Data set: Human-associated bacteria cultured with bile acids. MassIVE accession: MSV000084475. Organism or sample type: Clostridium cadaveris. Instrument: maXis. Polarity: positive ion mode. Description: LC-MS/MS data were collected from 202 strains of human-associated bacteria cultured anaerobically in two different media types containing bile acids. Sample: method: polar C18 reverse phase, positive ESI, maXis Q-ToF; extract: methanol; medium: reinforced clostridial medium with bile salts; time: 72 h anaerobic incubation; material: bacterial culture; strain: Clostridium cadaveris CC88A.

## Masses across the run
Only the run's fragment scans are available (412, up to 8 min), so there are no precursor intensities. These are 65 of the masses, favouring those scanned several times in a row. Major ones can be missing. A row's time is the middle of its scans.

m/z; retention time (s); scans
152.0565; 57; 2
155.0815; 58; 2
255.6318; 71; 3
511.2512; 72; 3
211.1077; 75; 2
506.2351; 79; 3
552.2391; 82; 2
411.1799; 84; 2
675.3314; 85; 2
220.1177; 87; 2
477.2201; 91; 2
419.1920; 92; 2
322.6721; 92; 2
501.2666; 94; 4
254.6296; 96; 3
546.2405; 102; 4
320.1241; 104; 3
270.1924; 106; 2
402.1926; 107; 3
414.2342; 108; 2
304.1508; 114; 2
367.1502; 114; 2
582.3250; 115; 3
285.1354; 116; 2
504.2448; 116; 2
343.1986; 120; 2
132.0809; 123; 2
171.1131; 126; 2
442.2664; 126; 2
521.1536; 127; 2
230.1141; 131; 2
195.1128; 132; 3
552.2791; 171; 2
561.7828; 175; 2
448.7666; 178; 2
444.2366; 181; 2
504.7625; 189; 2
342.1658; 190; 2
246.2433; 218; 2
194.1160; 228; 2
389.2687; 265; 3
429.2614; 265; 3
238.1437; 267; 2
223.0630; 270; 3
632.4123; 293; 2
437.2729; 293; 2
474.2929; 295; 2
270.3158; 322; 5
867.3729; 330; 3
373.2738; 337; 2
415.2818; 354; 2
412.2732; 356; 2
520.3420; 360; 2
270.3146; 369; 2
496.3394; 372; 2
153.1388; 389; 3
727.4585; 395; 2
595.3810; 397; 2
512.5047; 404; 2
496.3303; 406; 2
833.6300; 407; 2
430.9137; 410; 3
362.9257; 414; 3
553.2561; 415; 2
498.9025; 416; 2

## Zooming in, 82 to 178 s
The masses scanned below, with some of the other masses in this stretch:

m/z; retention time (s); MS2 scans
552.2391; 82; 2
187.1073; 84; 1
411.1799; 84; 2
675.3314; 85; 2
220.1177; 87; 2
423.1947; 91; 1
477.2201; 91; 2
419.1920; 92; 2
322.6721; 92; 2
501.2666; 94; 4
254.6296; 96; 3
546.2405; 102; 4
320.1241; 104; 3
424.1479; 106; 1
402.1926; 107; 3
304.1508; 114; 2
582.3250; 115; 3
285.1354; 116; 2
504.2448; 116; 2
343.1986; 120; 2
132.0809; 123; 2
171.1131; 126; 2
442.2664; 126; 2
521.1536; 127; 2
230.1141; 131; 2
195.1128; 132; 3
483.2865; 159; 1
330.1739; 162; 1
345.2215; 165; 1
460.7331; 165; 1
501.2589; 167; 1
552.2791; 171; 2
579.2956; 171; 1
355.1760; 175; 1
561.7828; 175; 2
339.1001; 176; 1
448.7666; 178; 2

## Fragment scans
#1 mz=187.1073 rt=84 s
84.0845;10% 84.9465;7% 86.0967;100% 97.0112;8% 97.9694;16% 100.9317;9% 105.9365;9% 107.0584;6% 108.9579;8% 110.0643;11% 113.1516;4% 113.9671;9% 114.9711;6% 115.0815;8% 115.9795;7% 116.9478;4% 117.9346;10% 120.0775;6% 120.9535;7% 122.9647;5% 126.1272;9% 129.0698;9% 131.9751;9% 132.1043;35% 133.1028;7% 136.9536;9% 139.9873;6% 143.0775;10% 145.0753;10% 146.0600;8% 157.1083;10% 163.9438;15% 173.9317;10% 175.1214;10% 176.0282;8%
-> Likely formula C8H14N2O3 ([M+H]+, ion C8H15N2O3+). Some main peaks are unassigned, so the spectrum may be mixed.

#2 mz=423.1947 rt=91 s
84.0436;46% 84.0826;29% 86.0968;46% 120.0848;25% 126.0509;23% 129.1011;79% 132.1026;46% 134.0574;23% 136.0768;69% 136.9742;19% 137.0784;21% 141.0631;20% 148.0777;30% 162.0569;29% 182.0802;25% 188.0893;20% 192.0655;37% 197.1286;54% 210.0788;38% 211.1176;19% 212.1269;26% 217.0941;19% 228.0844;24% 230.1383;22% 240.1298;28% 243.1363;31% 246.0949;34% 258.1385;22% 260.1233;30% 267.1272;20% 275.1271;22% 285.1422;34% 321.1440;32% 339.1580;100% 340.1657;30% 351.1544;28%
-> Best ion formula, uncertain: C17H31N2O10+. This scan alone may not settle the call.

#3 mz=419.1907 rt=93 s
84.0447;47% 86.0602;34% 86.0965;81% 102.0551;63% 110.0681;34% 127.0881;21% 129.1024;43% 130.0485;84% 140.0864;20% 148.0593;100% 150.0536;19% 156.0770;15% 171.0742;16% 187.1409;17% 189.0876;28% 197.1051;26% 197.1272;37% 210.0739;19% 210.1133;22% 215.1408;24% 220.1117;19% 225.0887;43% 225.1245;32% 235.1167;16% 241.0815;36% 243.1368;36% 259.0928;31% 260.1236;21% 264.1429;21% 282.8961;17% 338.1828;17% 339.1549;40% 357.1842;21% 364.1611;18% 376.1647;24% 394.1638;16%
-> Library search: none. No confident formula. Low-mass fragments fit 102.0551 C4H8NO2+, 86.0965 C5H12N+, 86.0602 C4H8NO+, 84.0447 C4H6NO+. Commonly read as 86.0965 (leucine or isoleucine immonium), 84.0447 (glutamate or glutamine fragment), though other structures fit.

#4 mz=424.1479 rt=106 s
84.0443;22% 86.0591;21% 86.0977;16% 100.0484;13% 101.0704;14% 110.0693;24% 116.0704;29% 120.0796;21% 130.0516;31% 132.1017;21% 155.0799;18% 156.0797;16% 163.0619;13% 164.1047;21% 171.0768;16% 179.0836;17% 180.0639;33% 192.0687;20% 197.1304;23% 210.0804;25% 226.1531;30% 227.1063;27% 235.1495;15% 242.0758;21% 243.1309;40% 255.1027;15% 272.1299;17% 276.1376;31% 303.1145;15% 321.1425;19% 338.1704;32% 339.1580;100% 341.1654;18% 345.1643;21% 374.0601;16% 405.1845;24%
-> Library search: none. No confident formula. Low-mass fragments fit 116.0704 C5H10NO2+, 101.0704 C4H9N2O+, 84.0443 C4H6NO+. Commonly read as 84.0443 (glutamate or glutamine fragment), though other structures fit.

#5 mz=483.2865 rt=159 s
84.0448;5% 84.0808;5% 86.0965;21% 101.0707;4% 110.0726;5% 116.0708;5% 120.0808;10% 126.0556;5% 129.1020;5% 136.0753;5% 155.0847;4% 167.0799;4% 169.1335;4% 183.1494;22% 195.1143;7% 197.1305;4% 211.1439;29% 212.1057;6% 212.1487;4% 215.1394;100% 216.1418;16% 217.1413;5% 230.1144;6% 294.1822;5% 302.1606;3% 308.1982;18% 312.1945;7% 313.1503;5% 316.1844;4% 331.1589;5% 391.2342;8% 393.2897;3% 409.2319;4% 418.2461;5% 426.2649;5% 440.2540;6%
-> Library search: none. No confident formula. Low-mass fragments fit 120.0808 C8H10N+, 86.0965 C5H12N+. Commonly read as 86.0965 (leucine or isoleucine immonium), though other structures fit.

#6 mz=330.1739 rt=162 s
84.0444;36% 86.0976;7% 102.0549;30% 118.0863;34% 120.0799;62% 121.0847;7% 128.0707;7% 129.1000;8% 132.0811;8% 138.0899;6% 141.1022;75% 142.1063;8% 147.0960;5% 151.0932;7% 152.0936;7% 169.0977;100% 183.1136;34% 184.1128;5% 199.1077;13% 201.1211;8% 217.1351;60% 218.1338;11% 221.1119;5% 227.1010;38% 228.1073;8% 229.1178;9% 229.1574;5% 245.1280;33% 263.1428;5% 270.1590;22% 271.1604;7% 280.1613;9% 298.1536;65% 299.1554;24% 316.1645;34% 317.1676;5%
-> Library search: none. No confident formula. Low-mass fragments fit 132.0811 C9H10N+, 118.0863 C5H12NO2+, 102.0549 C4H8NO2+, 84.0444 C4H6NO+. Commonly read as 84.0444 (glutamate or glutamine fragment), though other structures fit.

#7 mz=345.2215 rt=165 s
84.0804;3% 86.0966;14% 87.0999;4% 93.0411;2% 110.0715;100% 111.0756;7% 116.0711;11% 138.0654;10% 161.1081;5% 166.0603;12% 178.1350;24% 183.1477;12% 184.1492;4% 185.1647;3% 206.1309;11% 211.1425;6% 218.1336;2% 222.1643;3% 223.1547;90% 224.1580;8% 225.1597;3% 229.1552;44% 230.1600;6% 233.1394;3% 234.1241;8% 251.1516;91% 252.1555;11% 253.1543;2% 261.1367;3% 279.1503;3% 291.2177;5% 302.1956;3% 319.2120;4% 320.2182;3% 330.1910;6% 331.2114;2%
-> Probably not a sample metabolite as such: magnesium adduct ion, MgC13H34N2O5Na+.

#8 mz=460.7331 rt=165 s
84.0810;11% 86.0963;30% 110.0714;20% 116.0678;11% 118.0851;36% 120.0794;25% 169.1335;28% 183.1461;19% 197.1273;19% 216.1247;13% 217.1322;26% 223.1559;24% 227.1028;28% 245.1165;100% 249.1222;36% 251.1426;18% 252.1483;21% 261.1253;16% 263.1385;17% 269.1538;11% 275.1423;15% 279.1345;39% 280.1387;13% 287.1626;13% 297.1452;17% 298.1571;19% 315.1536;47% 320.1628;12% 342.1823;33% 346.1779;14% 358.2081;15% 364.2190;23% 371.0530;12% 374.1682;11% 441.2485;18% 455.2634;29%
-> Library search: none. No confident formula. Low-mass fragments fit 86.0963 C5H12N+, 84.0810 C5H10N+. Commonly read as 86.0963 (leucine or isoleucine immonium), though other structures fit.

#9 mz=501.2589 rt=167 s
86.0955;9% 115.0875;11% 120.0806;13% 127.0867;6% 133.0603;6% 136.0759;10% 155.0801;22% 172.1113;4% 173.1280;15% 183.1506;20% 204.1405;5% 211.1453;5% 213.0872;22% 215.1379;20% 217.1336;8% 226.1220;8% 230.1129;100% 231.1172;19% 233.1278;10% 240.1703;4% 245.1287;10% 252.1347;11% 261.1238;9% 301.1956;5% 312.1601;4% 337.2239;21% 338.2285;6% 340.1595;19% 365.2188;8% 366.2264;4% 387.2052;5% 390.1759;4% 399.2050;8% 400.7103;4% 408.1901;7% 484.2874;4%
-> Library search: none. No confident formula. Low-mass fragments fit 120.0806 C8H10N+, 115.0875 C5H11N2O+.

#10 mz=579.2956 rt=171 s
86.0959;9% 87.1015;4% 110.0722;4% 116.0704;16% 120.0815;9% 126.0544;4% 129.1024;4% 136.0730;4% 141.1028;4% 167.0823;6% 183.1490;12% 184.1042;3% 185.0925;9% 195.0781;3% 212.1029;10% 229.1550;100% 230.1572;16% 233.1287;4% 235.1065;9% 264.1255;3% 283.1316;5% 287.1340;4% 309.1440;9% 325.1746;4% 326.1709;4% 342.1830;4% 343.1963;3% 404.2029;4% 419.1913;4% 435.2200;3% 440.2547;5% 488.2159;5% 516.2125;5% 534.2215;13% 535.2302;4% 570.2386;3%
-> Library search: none. No confident formula. Low-mass fragments fit 120.0815 C8H10N+, 116.0704 C5H10NO2+, 86.0959 C5H12N+.

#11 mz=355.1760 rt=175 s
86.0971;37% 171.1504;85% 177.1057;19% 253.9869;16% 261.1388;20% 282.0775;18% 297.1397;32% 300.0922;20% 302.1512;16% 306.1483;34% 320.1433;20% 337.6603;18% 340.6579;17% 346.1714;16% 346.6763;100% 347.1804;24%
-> Best ion formula, uncertain: C19H23N4O3+. This scan alone may not settle the call. Some main peaks are unassigned, so the spectrum may be mixed.

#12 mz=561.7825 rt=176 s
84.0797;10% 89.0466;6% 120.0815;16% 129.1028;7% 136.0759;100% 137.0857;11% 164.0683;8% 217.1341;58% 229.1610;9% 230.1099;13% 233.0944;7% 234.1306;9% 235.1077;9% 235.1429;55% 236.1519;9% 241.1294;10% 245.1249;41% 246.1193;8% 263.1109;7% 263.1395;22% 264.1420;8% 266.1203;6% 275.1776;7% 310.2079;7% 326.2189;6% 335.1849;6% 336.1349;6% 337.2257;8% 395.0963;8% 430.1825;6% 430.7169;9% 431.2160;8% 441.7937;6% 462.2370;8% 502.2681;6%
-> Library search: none. No confident formula. Low-mass fragments fit 129.1028 C6H13N2O+, 120.0815 C8H10N+. Commonly read as 120.0815 (phenylalanine immonium), though other structures fit.

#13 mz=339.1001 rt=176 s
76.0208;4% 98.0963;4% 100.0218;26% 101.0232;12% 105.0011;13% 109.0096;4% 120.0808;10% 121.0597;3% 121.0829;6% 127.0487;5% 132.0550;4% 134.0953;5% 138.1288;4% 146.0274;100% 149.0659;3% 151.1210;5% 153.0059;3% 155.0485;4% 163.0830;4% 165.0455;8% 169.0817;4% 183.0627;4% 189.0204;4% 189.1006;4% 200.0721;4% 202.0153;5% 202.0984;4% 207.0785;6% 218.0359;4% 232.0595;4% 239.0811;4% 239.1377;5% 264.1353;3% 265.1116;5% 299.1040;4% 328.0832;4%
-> Likely formula C15H18N2O5S ([M+H]+, ion C15H19N2O5S+). This scan alone may not settle the call.

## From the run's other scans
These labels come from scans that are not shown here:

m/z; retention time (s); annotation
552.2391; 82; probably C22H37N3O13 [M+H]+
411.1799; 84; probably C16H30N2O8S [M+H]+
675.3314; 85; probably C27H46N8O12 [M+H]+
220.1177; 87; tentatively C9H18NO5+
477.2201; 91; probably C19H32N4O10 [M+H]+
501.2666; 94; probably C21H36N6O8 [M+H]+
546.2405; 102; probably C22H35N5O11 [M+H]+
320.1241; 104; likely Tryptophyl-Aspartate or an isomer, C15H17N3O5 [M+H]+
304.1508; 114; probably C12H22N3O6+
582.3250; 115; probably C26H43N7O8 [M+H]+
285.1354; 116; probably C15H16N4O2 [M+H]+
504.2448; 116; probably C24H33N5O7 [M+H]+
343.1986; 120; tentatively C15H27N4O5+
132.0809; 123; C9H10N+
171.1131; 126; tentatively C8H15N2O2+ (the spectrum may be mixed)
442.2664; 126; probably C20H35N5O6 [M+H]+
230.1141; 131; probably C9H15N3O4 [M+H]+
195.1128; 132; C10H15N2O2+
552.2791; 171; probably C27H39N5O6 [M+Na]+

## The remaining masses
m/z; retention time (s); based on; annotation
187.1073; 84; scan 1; probably C8H14N2O3 [M+H]+ (the spectrum may be mixed)
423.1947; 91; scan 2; tentatively C17H31N2O10+
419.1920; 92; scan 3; not assigned
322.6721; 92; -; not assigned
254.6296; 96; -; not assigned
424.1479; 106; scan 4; not assigned
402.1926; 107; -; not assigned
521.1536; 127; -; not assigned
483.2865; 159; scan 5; not assigned
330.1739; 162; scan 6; not assigned
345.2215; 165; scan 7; probably a magnesium adduct ion
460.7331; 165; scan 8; not assigned
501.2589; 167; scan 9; not assigned
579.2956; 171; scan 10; not assigned
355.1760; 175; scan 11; tentatively C19H23N4O3+ (the spectrum may be mixed)
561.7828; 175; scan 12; not assigned
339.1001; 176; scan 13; probably C15H18N2O5S [M+H]+
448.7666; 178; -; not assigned